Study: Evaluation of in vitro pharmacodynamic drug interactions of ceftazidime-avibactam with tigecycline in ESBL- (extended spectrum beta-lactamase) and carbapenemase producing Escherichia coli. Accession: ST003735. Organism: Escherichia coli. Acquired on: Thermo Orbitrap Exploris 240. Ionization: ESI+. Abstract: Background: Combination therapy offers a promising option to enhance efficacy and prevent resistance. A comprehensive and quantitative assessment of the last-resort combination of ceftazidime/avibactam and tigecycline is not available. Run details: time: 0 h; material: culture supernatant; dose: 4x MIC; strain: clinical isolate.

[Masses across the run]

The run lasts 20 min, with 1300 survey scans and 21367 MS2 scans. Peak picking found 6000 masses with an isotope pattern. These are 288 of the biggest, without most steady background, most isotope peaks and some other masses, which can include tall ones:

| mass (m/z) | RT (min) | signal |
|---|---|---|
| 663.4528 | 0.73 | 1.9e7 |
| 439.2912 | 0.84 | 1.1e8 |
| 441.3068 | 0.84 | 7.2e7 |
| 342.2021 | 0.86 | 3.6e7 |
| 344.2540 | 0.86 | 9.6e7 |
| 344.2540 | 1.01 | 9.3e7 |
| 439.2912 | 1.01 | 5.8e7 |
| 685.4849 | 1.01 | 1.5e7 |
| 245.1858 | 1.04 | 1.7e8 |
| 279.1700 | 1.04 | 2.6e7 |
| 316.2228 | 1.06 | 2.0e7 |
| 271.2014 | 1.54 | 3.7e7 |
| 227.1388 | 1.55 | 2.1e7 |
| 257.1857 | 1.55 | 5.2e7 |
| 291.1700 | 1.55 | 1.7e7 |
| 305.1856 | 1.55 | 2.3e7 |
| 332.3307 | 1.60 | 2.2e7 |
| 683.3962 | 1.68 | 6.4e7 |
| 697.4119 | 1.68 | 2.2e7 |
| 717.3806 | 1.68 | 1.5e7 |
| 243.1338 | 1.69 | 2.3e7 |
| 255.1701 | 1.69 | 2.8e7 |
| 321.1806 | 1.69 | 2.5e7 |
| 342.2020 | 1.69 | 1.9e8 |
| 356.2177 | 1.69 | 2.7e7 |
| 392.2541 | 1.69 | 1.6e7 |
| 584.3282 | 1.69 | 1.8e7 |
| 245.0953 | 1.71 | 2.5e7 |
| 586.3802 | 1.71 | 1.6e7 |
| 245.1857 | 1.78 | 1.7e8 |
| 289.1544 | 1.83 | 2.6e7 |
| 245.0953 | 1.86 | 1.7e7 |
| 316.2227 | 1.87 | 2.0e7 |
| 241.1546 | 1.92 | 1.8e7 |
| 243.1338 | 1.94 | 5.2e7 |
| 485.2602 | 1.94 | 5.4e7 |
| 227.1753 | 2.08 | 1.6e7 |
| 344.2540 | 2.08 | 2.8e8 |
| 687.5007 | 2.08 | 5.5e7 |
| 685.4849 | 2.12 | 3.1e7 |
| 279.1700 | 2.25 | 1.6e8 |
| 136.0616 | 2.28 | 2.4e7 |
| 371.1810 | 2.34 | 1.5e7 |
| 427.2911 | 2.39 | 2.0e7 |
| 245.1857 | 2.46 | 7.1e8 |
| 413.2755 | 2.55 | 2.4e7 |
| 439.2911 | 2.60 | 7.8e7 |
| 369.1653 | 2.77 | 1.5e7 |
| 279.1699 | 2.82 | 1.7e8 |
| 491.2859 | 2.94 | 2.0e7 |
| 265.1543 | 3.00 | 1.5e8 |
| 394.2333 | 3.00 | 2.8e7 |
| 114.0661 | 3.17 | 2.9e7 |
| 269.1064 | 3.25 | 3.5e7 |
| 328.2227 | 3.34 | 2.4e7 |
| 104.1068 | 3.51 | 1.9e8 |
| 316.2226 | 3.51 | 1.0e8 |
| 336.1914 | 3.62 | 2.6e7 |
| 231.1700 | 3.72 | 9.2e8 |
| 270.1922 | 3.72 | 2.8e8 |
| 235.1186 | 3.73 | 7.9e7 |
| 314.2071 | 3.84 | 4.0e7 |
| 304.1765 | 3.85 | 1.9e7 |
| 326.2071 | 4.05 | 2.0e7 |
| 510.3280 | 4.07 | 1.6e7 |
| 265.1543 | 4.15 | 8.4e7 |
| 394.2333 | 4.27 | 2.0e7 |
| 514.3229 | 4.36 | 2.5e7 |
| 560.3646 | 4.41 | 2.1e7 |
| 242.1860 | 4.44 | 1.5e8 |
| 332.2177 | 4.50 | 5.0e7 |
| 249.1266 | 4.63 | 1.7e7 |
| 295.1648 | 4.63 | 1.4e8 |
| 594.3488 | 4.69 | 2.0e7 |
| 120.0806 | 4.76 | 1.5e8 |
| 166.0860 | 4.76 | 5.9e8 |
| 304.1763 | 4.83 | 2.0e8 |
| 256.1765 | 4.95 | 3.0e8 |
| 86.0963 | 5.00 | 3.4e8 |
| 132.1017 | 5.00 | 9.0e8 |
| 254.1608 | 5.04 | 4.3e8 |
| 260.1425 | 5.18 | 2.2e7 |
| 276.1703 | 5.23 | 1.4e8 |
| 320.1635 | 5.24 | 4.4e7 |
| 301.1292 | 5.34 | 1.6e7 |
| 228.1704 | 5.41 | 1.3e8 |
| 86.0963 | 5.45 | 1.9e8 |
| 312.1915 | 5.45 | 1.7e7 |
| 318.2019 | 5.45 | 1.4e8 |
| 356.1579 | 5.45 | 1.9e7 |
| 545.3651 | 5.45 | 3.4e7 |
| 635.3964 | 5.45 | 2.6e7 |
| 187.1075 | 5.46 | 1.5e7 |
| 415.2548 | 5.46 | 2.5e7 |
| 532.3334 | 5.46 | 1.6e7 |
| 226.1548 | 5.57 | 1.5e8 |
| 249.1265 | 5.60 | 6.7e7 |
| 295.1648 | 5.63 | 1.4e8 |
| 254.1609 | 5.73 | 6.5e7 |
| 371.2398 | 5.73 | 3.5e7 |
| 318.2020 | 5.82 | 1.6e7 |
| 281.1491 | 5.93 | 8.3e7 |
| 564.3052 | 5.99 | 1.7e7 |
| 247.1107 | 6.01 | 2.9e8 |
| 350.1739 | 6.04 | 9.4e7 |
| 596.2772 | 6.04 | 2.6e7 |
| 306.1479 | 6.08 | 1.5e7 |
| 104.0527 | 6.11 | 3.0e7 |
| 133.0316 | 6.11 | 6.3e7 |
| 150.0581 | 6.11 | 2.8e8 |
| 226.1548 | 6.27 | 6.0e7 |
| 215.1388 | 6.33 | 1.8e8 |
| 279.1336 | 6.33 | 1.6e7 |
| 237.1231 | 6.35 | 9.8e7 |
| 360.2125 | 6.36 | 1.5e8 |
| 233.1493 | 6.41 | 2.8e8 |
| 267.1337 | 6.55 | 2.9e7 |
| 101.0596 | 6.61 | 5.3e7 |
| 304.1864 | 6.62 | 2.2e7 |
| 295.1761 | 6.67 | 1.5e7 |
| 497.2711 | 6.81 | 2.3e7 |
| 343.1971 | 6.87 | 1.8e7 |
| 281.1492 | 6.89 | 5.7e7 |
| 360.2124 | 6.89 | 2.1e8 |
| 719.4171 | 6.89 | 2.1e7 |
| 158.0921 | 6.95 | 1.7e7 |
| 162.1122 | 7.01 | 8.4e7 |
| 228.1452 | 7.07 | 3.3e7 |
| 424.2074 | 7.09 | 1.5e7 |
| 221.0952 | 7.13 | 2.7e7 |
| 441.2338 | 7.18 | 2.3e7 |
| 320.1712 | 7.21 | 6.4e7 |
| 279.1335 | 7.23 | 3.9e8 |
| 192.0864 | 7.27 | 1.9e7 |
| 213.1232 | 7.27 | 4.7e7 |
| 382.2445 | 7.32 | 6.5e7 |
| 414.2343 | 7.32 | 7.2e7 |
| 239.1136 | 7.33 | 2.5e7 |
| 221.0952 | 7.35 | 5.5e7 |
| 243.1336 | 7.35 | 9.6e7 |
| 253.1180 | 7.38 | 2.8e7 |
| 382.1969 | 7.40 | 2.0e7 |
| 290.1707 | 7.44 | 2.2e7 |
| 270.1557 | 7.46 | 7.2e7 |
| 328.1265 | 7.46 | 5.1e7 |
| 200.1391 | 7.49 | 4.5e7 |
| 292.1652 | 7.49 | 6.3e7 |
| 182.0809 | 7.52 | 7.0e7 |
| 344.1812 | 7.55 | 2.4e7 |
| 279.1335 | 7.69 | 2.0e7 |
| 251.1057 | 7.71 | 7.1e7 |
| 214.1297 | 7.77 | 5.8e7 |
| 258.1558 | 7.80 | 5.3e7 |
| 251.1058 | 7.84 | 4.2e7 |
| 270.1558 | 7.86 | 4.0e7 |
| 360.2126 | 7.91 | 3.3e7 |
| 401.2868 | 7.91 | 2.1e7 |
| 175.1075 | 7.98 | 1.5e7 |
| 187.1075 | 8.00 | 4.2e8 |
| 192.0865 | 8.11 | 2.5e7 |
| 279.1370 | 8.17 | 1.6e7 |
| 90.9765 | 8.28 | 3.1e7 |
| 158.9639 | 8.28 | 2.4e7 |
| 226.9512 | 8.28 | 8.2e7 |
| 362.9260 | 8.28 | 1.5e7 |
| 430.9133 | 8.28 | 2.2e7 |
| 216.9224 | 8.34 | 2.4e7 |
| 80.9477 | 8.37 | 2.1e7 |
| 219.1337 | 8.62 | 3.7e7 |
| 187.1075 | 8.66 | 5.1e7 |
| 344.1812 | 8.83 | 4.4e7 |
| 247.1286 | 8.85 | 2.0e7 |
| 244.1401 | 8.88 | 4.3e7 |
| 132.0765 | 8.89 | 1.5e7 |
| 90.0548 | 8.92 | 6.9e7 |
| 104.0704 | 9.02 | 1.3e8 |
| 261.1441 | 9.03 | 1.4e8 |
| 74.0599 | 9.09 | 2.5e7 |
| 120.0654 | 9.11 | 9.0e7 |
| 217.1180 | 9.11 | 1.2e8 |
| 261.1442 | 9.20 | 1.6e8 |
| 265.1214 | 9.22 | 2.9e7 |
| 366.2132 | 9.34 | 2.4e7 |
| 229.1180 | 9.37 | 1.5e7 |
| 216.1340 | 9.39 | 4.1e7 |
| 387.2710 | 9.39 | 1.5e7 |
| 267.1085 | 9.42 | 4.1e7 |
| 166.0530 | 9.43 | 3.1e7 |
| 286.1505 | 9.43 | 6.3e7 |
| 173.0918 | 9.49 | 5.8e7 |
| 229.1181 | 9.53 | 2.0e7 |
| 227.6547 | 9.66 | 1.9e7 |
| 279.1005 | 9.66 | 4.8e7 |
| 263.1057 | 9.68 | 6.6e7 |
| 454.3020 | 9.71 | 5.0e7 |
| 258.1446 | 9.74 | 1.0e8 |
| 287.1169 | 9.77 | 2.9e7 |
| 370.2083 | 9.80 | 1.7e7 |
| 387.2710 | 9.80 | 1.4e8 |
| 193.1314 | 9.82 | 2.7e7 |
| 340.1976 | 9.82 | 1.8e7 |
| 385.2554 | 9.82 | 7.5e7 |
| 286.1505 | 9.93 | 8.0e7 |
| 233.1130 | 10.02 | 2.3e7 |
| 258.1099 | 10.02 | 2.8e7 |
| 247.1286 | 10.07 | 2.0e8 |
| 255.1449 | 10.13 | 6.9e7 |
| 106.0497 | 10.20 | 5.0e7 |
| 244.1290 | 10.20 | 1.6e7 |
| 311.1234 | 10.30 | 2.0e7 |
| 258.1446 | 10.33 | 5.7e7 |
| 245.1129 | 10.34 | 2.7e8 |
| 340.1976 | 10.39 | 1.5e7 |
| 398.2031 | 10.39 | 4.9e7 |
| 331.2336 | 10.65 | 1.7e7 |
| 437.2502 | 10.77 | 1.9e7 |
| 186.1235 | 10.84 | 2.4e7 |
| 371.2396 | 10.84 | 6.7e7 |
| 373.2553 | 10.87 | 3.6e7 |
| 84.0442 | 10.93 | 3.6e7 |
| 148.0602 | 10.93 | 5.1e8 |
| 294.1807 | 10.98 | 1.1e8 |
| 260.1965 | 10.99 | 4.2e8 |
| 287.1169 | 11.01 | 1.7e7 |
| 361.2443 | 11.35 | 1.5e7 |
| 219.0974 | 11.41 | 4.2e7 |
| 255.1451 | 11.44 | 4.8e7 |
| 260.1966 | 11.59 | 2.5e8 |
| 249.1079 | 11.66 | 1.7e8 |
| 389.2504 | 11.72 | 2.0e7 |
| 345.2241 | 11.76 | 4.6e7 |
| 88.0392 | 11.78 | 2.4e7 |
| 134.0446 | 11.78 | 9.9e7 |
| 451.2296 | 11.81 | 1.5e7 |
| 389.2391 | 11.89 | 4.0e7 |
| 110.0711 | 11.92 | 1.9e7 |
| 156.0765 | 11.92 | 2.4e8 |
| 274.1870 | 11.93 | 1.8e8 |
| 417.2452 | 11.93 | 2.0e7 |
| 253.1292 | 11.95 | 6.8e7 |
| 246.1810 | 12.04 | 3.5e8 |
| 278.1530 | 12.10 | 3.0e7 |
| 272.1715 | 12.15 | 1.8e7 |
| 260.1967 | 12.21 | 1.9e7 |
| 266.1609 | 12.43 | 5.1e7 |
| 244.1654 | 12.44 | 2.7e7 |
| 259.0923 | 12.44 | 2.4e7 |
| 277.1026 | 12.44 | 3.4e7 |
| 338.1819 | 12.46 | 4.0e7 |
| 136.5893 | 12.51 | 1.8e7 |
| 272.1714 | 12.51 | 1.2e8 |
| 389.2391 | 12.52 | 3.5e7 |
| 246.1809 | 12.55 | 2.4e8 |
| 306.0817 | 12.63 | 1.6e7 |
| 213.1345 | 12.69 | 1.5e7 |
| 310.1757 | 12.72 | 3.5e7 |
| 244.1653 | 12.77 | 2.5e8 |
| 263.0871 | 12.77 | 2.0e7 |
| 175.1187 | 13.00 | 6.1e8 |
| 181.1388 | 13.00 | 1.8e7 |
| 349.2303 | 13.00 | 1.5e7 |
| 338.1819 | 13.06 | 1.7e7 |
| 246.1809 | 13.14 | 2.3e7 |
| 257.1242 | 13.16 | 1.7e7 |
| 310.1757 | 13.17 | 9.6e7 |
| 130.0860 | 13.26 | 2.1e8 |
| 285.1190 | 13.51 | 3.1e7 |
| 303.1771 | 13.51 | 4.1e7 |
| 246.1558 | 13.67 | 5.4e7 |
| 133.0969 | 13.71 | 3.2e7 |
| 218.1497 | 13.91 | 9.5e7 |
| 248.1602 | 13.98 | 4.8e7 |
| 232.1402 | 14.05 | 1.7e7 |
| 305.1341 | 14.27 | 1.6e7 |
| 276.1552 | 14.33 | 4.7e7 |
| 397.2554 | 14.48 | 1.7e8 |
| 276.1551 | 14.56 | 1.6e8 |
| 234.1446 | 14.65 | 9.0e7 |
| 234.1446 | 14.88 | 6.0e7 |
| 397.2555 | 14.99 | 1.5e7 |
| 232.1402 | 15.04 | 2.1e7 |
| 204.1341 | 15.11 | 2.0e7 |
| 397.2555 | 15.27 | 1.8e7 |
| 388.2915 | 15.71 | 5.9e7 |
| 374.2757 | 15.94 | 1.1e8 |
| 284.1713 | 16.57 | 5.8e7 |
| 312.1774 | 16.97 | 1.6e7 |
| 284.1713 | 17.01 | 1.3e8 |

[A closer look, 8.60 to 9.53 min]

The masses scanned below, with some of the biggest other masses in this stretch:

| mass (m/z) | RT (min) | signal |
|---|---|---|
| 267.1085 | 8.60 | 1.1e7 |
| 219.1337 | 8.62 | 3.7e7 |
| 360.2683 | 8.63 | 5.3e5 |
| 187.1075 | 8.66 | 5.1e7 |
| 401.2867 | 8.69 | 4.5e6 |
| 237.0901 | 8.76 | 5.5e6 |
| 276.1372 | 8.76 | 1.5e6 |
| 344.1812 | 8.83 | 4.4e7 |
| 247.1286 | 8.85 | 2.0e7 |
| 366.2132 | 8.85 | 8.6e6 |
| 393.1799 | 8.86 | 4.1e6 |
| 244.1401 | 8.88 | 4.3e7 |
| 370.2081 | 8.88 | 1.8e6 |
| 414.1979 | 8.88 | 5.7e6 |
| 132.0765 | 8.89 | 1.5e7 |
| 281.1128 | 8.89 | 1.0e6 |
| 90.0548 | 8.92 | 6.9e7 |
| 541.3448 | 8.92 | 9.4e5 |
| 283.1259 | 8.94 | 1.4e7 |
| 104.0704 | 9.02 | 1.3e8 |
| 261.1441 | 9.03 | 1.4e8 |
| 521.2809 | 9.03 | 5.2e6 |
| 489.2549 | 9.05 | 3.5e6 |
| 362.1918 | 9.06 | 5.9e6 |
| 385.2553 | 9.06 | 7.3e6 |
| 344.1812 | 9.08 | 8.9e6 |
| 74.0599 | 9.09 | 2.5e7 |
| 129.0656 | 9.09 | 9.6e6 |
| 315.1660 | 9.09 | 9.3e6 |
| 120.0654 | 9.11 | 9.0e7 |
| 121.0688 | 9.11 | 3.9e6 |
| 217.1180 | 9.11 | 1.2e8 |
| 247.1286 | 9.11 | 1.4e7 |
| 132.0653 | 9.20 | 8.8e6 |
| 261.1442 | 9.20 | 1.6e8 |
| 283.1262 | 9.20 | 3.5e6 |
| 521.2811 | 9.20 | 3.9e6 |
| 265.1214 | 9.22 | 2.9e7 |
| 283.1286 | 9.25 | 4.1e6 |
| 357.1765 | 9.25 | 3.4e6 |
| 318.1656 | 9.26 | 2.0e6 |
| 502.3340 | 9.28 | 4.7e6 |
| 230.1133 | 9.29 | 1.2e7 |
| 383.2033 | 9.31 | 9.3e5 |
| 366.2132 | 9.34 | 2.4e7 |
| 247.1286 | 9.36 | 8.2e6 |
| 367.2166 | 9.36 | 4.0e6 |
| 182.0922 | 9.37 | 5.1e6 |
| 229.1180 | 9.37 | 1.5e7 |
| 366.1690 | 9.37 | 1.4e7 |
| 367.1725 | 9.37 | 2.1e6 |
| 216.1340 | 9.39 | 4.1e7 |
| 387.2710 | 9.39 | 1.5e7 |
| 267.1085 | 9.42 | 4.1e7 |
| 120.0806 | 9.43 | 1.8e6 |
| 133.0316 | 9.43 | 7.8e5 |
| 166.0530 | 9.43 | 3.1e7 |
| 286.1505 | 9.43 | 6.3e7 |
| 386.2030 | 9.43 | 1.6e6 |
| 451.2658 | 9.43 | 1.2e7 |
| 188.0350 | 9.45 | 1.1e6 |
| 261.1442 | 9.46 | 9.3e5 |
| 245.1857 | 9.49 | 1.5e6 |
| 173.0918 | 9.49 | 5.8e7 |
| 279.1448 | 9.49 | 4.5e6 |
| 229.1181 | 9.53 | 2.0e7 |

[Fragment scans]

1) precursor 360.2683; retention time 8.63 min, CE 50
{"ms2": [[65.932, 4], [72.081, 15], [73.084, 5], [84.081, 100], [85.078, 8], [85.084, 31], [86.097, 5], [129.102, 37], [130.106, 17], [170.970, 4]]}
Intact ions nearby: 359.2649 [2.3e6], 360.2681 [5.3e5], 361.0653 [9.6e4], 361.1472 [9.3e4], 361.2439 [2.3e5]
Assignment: Tentative composition C17H35N4O4+. The selected precursor is its M+1 isotope peak. Estimated probability 0.82.

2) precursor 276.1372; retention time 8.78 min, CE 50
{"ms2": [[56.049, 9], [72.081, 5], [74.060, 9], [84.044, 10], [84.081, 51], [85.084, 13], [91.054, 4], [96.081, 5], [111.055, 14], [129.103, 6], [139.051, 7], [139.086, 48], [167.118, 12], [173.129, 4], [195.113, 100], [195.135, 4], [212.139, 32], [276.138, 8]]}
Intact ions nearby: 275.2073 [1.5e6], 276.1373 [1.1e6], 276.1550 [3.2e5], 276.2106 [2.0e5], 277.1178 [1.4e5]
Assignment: Best formula C11H21N3O3S as [M+H]+; not identified further.
Peak formulas, by exact mass: m/z 276.138 C11H22N3O3S+ precursor | m/z 212.139 C10H18N3O2+ (loss of CH4OS) | m/z 195.113 C10H15N2O2+ | m/z 173.129 C8H17N2O2+ | m/z 167.118 C9H15N2O+ | m/z 139.086 C7H11N2O+ | m/z 139.051 C6H7N2O2+ | m/z 129.103 C6H13N2O+ | m/z 111.055 C5H7N2O+ | m/z 96.081 C6H10N+ | m/z 91.054 C7H7+ | m/z 84.081 C5H10N+ | m/z 84.044 C4H6NO+ | m/z 74.060 C3H8NO+ | m/z 72.081 C4H10N+ | m/z 56.049 C3H6N+

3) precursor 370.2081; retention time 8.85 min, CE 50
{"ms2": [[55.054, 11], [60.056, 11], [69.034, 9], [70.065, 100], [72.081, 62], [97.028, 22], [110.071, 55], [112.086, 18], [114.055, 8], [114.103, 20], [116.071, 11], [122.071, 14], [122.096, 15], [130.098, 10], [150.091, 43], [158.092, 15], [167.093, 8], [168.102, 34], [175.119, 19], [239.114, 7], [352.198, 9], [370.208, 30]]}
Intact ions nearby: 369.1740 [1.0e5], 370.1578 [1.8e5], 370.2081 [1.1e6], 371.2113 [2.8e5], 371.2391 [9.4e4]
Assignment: Tentative composition C16H28N5O5+. Estimated probability 0.61.
Peak formulas, by exact mass: m/z 370.208 C16H28N5O5+ precursor | m/z 352.198 C16H26N5O4+ (loss of H2O) | m/z 239.114 C10H15N4O3+ | m/z 175.119 C6H15N4O2+ | m/z 168.102 C9H14NO2+ | m/z 167.093 C7H11N4O+ | m/z 158.092 C6H12N3O2+ | m/z 150.091 C9H12NO+ | m/z 130.098 C5H12N3O+ | m/z 122.096 C8H12N+ | m/z 122.071 C6H8N3+ | m/z 116.071 C5H10NO2+ | m/z 114.103 C5H12N3+ | m/z 114.055 C5H8NO2+ | m/z 112.086 C5H10N3+ | m/z 110.071 C5H8N3+ | m/z 97.028 C5H5O2+ | m/z 72.081 C4H10N+ | m/z 70.065 C4H8N+ | m/z 69.034 C4H5O+ | m/z 55.054 C4H7+

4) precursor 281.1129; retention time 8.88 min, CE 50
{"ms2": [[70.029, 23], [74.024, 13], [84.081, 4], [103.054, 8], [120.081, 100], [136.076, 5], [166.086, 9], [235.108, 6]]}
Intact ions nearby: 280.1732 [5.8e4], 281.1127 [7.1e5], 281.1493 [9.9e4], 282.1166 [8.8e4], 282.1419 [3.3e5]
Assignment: [M+H]+ of C13H16N2O5. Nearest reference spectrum Asp-Phe, NC(CC(=O)O)C(O)=NC(Cc1ccccc1)C(=O)O; the fit is partial, so an isomer is as likely. Compound class: Carboxylic acids and derivatives.
Peak formulas, by exact mass: m/z 120.081 C8H10N+ | m/z 103.054 C8H7+ | m/z 70.029 C3H4NO+

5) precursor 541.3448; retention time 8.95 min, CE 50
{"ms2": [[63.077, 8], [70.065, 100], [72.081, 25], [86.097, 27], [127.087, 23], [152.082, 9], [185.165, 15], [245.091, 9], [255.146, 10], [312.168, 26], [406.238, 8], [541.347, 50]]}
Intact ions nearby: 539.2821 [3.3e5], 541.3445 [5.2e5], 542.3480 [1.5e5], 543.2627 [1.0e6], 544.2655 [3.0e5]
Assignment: C24H45N8O6+; most likely C24H44N8O6 as [M+H]+. No structure assigned. Estimated probability 0.97. Likely class: Polypeptides.
Peak formulas, by exact mass: m/z 541.347 C24H45N8O6+ precursor | m/z 312.168 C15H24N2O5+• | m/z 255.146 C11H19N4O3+ | m/z 245.091 C13H13N2O3+ | m/z 185.165 C10H21N2O+ | m/z 152.082 C7H10N3O+ | m/z 127.087 C6H11N2O+ | m/z 86.097 C5H12N+ | m/z 72.081 C4H10N+ | m/z 70.065 C4H8N+

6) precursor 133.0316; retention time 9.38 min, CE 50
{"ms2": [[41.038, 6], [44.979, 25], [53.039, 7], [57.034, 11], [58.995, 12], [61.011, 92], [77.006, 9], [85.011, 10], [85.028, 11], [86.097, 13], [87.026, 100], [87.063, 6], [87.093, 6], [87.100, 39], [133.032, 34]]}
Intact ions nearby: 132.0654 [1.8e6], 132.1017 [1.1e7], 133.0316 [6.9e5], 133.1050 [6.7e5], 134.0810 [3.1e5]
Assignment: Mass differences fit CH2O2 to 87.026. Small ions: 85.028 C4H5O2+, 57.034 C3H5O+, 53.039 C4H5+, 41.038 C3H5+. The spectrum may be mixed.

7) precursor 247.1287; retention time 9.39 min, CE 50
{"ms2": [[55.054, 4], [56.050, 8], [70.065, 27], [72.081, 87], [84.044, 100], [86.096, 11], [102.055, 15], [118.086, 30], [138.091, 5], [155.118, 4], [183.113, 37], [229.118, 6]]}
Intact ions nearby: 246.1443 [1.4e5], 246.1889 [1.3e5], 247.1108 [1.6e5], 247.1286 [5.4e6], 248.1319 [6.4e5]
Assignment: Tentatively H-glu-val-oh, CC(C)C(NC(=O)C(N)CCC(=O)O)C(=O)O or a related isomer (C10H18N2O5, [M+H]+). Estimated probability 0.65. Likely class: Carboxylic acids and derivatives.
Peak formulas, by exact mass: m/z 229.118 C10H17N2O4+ (loss of H2O) | m/z 183.113 C9H15N2O2+ (loss of CH2O2 + H2O) | m/z 155.118 C8H15N2O+ (loss of C2H4O4) | m/z 138.091 C8H12NO+ | m/z 118.086 C5H12NO2+ | m/z 102.055 C4H8NO2+ | m/z 86.096 C5H12N+ | m/z 84.044 C4H6NO+ | m/z 72.081 C4H10N+ | m/z 70.065 C4H8N+ | m/z 56.050 C3H6N+ | m/z 55.054 C4H7+

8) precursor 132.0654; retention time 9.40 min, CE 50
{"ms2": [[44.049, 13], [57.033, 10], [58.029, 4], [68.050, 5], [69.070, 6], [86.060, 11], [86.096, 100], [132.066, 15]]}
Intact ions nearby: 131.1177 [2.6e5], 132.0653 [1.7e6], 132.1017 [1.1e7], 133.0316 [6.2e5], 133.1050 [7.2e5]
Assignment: The ion is C5H10NO3+. Some main peaks are unassigned, so the spectrum may be mixed. The spectrum may be mixed.

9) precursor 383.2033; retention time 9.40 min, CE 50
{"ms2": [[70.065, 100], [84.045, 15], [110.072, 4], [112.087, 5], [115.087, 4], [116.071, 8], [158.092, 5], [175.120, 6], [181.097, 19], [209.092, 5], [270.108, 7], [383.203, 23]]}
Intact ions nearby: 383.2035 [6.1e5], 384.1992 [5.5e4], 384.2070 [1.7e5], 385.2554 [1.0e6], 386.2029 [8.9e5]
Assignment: Tentatively PyroGlu-Pro-Arg, NC(N)=NCCCC(NC(=O)C1CCCN1C(=O)C1CCC(=O)N1)C(=O)O or a related isomer (C16H26N6O5, [M+H]+). Estimated probability 0.58. Likely class: Polypeptides.
Peak formulas, by exact mass: m/z 383.203 C16H27N6O5+ precursor | m/z 270.108 C11H16N3O5+ | m/z 209.092 C10H13N2O3+ | m/z 181.097 C9H13N2O2+ | m/z 158.092 C6H12N3O2+ | m/z 116.071 C5H10NO2+ | m/z 115.087 C5H11N2O+ | m/z 112.087 C5H10N3+ | m/z 110.072 C5H8N3+ | m/z 84.045 C4H6NO+ | m/z 70.065 C4H8N+

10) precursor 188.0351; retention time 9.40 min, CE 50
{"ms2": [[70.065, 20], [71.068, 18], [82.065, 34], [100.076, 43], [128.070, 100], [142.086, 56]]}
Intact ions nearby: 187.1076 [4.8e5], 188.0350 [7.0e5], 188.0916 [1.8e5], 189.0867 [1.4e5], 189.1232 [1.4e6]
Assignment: The ion is C5H11NNaO3S+. Another ion of the same compound would help confirm this. Some main peaks are unassigned, so the spectrum may be mixed.

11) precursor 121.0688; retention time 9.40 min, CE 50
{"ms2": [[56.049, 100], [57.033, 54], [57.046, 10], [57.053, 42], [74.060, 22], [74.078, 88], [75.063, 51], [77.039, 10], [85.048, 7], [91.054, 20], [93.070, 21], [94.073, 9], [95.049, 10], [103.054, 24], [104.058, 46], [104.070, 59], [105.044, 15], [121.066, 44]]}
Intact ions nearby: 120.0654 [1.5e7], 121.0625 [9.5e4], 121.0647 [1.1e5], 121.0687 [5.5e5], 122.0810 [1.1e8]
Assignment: The ion is C4H10NO3+. The selected precursor is its M+1 isotope peak.

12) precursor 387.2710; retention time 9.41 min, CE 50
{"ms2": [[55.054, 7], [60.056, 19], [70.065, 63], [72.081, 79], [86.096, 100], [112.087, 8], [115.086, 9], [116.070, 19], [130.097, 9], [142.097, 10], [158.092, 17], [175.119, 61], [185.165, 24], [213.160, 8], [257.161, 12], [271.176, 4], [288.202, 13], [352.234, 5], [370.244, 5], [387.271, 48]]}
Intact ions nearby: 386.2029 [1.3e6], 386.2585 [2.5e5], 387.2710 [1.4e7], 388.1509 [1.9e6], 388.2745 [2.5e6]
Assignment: Tentatively VIR, CCC(C)C(NC(=O)C(N)C(C)C)C(=O)NC(CCCN=C(N)N)C(=O)O or a related isomer (C17H34N6O4, [M+H]+). Estimated probability 0.52. Likely class: Polypeptides.
Chance of each structure for C17H34N6O4 [M+H]+: VIR, CCC(C)C(NC(=O)C(N)C(C)C)C(=O)NC(CCCN=C(N)N)C(=O)O (0.18) | valylleucylarginine, CC(C)CC(NC(=O)C(N)C(C)C)C(=O)NC(CCCN=C(N)N)C(=O)O (0.10) | something else (0.72)
Peak formulas, by exact mass: m/z 387.271 C17H35N6O4+ precursor | m/z 370.244 C17H32N5O4+ (loss of NH3) | m/z 352.234 C17H30N5O3+ (loss of H2O + NH3) | m/z 288.202 C12H26N5O3+ (loss of C5H9NO) | m/z 271.176 C12H23N4O3+ | m/z 257.161 C11H21N4O3+ | m/z 213.160 C11H21N2O2+ | m/z 185.165 C10H21N2O+ | m/z 175.119 C6H15N4O2+ | m/z 158.092 C6H12N3O2+ | m/z 142.097 C6H12N3O+ | m/z 130.097 C5H12N3O+ | m/z 116.070 C5H10NO2+ | m/z 115.086 C5H11N2O+ | m/z 112.087 C5H10N3+ | m/z 86.096 C5H12N+ | m/z 72.081 C4H10N+ | m/z 70.065 C4H8N+ | m/z 55.054 C4H7+

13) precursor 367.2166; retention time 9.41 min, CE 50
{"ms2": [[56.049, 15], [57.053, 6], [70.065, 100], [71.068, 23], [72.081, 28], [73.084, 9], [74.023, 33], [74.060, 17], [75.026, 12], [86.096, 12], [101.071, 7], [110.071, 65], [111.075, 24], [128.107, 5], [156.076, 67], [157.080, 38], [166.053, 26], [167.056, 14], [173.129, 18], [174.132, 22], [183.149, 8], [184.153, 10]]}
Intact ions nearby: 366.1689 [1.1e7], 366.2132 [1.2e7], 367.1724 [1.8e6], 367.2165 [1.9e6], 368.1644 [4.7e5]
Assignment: Tentatively CCC(C)C(NC(=O)C1CCCN1)C(=O)NC(Cc1cnc[nH]1)C(=O)O or a related isomer (C17H27N5O4, [M+H]+). The selected precursor is its M+1 isotope peak. Estimated probability 0.50. The spectrum may be mixed.

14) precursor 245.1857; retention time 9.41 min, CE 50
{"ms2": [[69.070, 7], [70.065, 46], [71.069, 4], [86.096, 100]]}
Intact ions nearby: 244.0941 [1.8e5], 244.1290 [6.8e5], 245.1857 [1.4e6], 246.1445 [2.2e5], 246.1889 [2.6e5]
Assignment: Tentatively H-Leu-Ile-OH, CCC(C)C(NC(=O)C(N)CC(C)C)C(=O)O or a related isomer (C12H24N2O3, [M+H]+). Estimated probability 0.57. Likely class: Carboxylic acids and derivatives.
Peak formulas, by exact mass: m/z 86.096 C5H12N+ | m/z 70.065 C4H8N+ | m/z 69.070 C5H9+

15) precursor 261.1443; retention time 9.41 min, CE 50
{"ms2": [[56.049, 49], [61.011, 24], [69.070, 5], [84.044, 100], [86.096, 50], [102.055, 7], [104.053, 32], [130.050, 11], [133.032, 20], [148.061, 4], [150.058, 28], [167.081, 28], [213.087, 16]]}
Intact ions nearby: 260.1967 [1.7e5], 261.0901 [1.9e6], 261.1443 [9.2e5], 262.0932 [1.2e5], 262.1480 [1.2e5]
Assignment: Tentatively gamma-Glutamylleucine, CC(C)CC(NC(=O)CCC(N)C(=O)O)C(=O)O or a related isomer (C11H20N2O5, [M+H]+). Estimated probability 0.56. Likely class: Carboxylic acids and derivatives. This scan alone may not settle the call. The spectrum may be mixed.
Peak formulas, by exact mass: m/z 213.087 C9H13N2O4+ | m/z 167.081 C8H11N2O2+ | m/z 148.061 C5H10NO4+ | m/z 130.050 C5H8NO3+ | m/z 102.055 C4H8NO2+ | m/z 86.096 C5H12N+ | m/z 84.044 C4H6NO+ | m/z 69.070 C5H9+ | m/z 56.049 C3H6N+

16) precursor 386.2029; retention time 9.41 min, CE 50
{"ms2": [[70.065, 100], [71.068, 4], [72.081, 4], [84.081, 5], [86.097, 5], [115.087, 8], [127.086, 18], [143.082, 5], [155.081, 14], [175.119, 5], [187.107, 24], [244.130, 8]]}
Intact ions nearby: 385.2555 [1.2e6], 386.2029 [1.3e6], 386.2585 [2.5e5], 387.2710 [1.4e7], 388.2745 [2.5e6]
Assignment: C16H28N5O6+; most likely C16H27N5O6 as [M+H]+. No structure assigned. Estimated probability 0.85. Likely class: Polypeptides.
Chance of each structure for C16H27N5O6 [M+H]+: CC(N)C(=O)NC(C)C(=O)NCC(=O)N1CCCC1C(=O)NC(C)C(=O)O (in silico) (0.17) | something else (0.83)
Peak formulas, by exact mass: m/z 244.130 C10H18N3O4+ | m/z 187.107 C8H15N2O3+ | m/z 175.119 C6H15N4O2+ | m/z 155.081 C7H11N2O2+ | m/z 143.082 C6H11N2O2+ | m/z 127.086 C6H11N2O+ | m/z 115.087 C5H11N2O+ | m/z 86.097 C5H12N+ | m/z 84.081 C5H10N+ | m/z 72.081 C4H10N+ | m/z 70.065 C4H8N+

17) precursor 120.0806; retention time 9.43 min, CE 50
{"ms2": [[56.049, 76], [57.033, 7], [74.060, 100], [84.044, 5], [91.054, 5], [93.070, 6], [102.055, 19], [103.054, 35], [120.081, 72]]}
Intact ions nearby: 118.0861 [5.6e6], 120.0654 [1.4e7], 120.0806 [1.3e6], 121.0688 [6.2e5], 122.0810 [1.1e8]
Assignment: The ion is C8H10N+. Possibly formed in the source. The spectrum may be mixed.

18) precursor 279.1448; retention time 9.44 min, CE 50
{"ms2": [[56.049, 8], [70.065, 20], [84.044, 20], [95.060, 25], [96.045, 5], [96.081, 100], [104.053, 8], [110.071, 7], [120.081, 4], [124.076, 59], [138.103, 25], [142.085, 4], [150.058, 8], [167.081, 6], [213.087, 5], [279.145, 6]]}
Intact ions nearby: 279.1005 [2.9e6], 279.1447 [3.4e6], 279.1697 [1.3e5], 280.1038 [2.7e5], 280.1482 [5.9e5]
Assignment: Tentative composition C13H19N4O3+. Estimated probability 0.63.
Chance of each structure for C13H20N4O4 [M+H-H2O]+: O=C(O)C(Cc1cnc[nH]1)NCCN1CCCC1C(=O)O (0.22) | something else (0.78)
Peak formulas, by exact mass: m/z 279.145 C13H19N4O3+ precursor | m/z 167.081 C8H11N2O2+ | m/z 142.085 C7H12NO2+ | m/z 138.103 C7H12N3+ | m/z 124.076 C7H10NO+ | m/z 120.081 C8H10N+ | m/z 110.071 C5H8N3+ | m/z 96.081 C6H10N+ | m/z 96.045 C5H6NO+ | m/z 95.060 C5H7N2+ | m/z 84.044 C4H6NO+ | m/z 70.065 C4H8N+ | m/z 56.049 C3H6N+

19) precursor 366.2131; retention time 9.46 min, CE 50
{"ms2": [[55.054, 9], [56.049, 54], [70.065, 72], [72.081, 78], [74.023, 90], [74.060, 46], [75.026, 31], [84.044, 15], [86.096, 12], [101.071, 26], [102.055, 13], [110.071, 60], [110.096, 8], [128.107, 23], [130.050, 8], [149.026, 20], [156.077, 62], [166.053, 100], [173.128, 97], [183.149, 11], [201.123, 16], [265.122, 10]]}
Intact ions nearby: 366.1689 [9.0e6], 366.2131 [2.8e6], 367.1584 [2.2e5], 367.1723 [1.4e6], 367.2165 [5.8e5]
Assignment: Tentatively CCC(C)C(NC(=O)C1CCCN1)C(=O)NC(Cc1cnc[nH]1)C(=O)O or a related isomer (C17H27N5O4, [M+H]+). Estimated probability 0.51. The spectrum may be mixed.
Chance of each structure for C17H27N5O4 [M+H]+: CCC(C)C(NC(=O)C1CCCN1)C(=O)NC(Cc1cnc[nH]1)C(=O)O (0.18) | CC(C)CC(NC(=O)C1CCCN1)C(=O)NC(Cc1cnc[nH]1)C(=O)O (0.08) | something else (0.74)
Peak formulas, by exact mass: m/z 201.123 C9H17N2O3+ | m/z 183.149 C10H19N2O+ | m/z 173.128 C8H17N2O2+ | m/z 166.053 C11H6N2+• | m/z 156.077 C6H10N3O2+ | m/z 130.050 C5H8NO3+ | m/z 128.107 C7H14NO+ | m/z 110.096 C7H12N+ | m/z 110.071 C5H8N3+ | m/z 102.055 C4H8NO2+ | m/z 101.071 C4H9N2O+ | m/z 86.096 C5H12N+ | m/z 84.044 C4H6NO+ | m/z 74.060 C3H8NO+ | m/z 74.023 C2H4NO2+ | m/z 72.081 C4H10N+ | m/z 70.065 C4H8N+ | m/z 56.049 C3H6N+ | m/z 55.054 C4H7+

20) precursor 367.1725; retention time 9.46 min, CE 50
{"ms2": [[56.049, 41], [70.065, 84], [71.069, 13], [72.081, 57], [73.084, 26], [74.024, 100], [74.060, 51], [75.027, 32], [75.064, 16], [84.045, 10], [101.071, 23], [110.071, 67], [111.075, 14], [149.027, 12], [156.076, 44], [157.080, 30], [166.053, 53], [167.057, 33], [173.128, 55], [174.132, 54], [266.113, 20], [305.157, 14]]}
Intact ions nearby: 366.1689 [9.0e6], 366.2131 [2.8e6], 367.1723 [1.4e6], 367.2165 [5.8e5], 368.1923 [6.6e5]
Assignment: C14H28N3O6S+; most likely C14H27N3O6S as [M+H]+. No structure assigned. Estimated probability 0.92. Likely class: Polypeptides. The selected precursor is its M+1 isotope peak.

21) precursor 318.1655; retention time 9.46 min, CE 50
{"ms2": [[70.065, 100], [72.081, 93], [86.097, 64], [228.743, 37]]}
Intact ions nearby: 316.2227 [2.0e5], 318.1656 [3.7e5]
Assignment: C13H24N3O6+; most likely C13H23N3O6 as [M+H]+. No structure assigned. This scan alone may not settle the call. Estimated probability 0.93.
Chance of each structure for C13H23N3O6 [M+H]+: Val-Ala-Glu, CC(NC(=O)C(N)C(C)C)C(=O)NC(CCC(=O)O)C(=O)O (0.13) | Ala-Val-Glu, CC(N)C(=O)NC(C(=O)NC(CCC(=O)O)C(=O)O)C(C)C (0.05) | something else (0.82)
Peak formulas, by exact mass: m/z 86.097 C5H12N+ | m/z 72.081 C4H10N+ | m/z 70.065 C4H8N+

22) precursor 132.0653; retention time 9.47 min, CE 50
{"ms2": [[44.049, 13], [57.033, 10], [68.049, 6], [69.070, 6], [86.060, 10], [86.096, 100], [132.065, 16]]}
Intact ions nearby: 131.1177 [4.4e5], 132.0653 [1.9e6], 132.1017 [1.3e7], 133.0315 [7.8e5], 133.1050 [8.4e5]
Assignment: The ion is C5H10NO3+. Some main peaks are unassigned, so the spectrum may be mixed. The spectrum may be mixed.

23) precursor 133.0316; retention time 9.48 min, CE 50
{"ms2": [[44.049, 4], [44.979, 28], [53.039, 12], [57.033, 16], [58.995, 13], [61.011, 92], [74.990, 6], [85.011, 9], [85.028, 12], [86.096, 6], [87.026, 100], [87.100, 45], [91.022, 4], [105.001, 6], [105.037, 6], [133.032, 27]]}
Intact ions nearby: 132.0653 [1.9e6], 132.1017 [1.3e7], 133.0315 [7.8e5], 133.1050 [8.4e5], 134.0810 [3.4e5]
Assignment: C5H9O2S+; most likely C5H8O2S as [M+H]+. No structure assigned. Estimated probability 0.73. The spectrum may be mixed.
Chance of each structure for C5H8O2S [M+H]+: 3-methylsulfanyloxolan-2-one, CSC1CCOC1=O (0.19) | something else (0.81)
Peak formulas, by exact mass: m/z 133.032 C5H9O2S+ precursor | m/z 105.037 C4H9OS+ (loss of CO) | m/z 105.001 C3H5O2S+ (loss of C2H4) | m/z 91.022 C3H7OS+ (loss of C2H2O) | m/z 87.026 C4H7S+ (loss of CH2O2) | m/z 85.028 C4H5O2+ (loss of CH4S) | m/z 85.011 C4H5S+ (loss of CH4O2) | m/z 74.990 C2H3OS+ (loss of C3H6O) | m/z 61.011 C2H5S+ (loss of C3H4O2) | m/z 58.995 C2H3S+ (loss of C3H6O2) | m/z 57.033 C3H5O+ (loss of C2H4OS) | m/z 53.039 C4H5+ (loss of CH4O2S) | m/z 44.979 CHS+ (loss of C4H8O2)

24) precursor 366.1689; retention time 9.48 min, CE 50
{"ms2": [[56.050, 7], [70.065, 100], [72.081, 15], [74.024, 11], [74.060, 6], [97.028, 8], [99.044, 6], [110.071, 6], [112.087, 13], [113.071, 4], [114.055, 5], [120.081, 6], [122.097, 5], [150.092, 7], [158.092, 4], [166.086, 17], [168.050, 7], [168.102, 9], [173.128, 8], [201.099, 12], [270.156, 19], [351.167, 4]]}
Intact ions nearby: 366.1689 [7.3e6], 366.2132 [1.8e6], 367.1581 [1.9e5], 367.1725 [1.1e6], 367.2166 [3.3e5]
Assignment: C14H28N3O6S+; most likely C14H27N3O6S as [M+H]+. No structure assigned. Estimated probability 0.92. Likely class: Polypeptides. This scan alone may not settle the call.
Chance of each structure for C14H27N3O6S [M+H]+: CC(C)C(NC(=O)C(N)C(C)O)C(=O)NC(CCS(C)=O)C(=O)O (in silico) (0.16) | something else (0.84)
Peak formulas, by exact mass: m/z 270.156 C13H22N2O4+• | m/z 173.128 C8H17N2O2+ | m/z 168.102 C9H14NO2+ | m/z 168.050 C4H10NO6+ | m/z 166.086 C9H12NO2+ | m/z 158.092 C6H12N3O2+ | m/z 150.092 C9H12NO+ | m/z 122.097 C8H12N+ | m/z 120.081 C8H10N+ | m/z 114.055 C5H8NO2+ | m/z 113.071 C5H9N2O+ | m/z 112.087 C5H10N3+ | m/z 110.071 C5H8N3+ | m/z 99.044 C5H7O2+ | m/z 97.028 C5H5O2+ | m/z 74.060 C3H8NO+ | m/z 74.024 C2H4NO2+ | m/z 72.081 C4H10N+ | m/z 70.065 C4H8N+ | m/z 56.050 C3H6N+

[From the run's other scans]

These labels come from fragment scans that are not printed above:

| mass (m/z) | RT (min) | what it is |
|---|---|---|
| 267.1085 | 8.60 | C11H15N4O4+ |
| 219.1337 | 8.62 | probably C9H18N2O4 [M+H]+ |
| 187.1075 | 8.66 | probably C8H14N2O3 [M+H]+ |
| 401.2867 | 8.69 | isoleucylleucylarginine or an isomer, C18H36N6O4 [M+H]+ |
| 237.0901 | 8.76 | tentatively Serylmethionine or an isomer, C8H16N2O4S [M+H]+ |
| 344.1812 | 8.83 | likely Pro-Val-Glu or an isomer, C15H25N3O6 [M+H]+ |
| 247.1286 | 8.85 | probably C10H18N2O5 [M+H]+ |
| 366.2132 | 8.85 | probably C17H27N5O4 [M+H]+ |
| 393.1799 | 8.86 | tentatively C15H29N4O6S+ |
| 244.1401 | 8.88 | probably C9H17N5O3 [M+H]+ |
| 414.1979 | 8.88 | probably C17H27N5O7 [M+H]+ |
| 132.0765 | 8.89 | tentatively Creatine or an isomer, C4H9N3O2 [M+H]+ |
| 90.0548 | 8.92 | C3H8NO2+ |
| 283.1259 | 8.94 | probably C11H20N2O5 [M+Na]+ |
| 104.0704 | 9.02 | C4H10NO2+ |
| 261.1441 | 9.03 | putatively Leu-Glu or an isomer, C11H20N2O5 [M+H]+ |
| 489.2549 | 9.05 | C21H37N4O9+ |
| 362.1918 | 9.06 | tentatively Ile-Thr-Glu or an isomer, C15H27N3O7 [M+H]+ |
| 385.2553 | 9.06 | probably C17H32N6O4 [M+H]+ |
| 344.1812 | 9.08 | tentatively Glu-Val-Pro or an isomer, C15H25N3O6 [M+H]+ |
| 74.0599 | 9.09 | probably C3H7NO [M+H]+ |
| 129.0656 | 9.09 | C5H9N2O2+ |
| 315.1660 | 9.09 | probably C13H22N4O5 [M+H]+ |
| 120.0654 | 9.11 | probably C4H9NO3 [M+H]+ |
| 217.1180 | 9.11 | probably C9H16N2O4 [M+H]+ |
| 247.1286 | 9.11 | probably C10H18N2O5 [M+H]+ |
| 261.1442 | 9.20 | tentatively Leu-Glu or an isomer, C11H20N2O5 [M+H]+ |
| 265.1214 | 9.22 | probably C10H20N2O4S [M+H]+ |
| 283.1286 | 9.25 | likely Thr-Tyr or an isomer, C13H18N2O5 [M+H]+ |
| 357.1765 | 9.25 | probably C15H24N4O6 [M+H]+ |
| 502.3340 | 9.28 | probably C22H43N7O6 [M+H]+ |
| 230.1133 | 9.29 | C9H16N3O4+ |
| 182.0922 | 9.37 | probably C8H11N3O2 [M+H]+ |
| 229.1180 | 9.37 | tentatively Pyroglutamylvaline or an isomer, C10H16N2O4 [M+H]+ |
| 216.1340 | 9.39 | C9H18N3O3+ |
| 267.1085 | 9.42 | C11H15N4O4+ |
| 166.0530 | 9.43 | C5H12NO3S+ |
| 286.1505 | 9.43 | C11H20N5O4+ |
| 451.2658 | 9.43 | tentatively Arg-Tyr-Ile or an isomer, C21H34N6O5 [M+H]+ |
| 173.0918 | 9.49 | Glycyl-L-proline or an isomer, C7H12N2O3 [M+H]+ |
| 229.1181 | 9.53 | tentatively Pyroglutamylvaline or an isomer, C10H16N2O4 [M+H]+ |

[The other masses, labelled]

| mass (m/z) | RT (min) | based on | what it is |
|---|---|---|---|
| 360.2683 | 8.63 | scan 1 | perhaps an isotope peak of C17H35N4O4+ |
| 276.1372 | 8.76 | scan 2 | probably C11H21N3O3S [M+H]+ |
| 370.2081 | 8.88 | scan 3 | tentatively C16H28N5O5+ |
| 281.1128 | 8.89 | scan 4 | tentatively Asp-Phe or an isomer, C13H16N2O5 [M+H]+ |
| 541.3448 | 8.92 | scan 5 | probably C24H44N8O6 [M+H]+ |
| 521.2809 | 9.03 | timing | probably [2M+H]+ of the molecule that gives 261.1441 (putatively Leu-Glu or an isomer) |
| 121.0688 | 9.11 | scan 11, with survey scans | probably an isotope peak of 120.0654 |
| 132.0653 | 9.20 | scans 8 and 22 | probably C5H10NO3+ (the spectrum may be mixed) |
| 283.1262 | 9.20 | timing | probably [M+Na]+ of the molecule that gives 261.1442 (tentatively Leu-Glu or an isomer) |
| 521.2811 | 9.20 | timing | probably [2M+H]+ of the molecule that gives 261.1442 (tentatively Leu-Glu or an isomer) |
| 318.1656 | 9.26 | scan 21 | probably C13H23N3O6 [M+H]+ |
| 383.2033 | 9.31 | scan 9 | tentatively PyroGlu-Pro-Arg or an isomer, C16H26N6O5 [M+H]+ |
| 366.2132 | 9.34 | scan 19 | tentatively CCC(C)C(NC(=O)C1CCCN1)C(=O)NC(Cc1cnc[nH]1)C(=O)O or an isomer, C17H27N5O4 [M+H]+ (the spectrum may be mixed) |
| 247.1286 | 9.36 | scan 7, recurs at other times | tentatively H-glu-val-oh or an isomer, C10H18N2O5 [M+H]+ (perhaps background, or a peak's tail) |
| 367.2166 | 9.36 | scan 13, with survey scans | probably an isotope peak of 366.2132 |
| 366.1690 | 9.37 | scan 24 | probably C14H27N3O6S [M+H]+ |
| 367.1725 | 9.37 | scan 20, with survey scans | probably an isotope peak of 366.1690 |
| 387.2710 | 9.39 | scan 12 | tentatively VIR or an isomer, C17H34N6O4 [M+H]+ |
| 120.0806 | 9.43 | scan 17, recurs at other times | probably C8H10N+ (the spectrum may be mixed) (perhaps background, or a peak's tail) |
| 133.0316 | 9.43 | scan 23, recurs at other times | probably C5H8O2S [M+H]+ (the spectrum may be mixed) (perhaps background, or a peak's tail) |
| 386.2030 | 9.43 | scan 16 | probably C16H27N5O6 [M+H]+ |
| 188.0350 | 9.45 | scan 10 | probably C5H11NNaO3S+ (the spectrum may be mixed) |
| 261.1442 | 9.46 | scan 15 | tentatively gamma-Glutamylleucine or an isomer, C11H20N2O5 [M+H]+ (the spectrum may be mixed) |
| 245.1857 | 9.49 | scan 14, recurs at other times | tentatively H-Leu-Ile-OH or an isomer, C12H24N2O3 [M+H]+ (perhaps background, or a peak's tail) |
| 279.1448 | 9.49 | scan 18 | tentatively C13H19N4O3+ |

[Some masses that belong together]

- At 9.03 min, 2 masses probably come from one molecule, putatively Leu-Glu or an isomer (C11H20N2O5): 261.1441 [M+H]+ and 521.2809 [2M+H]+.
- At 9.20 min, 3 masses probably come from one molecule, tentatively Leu-Glu or an isomer (C11H20N2O5): 261.1442 [M+H]+, 283.1262 [M+Na]+ and 521.2811 [2M+H]+.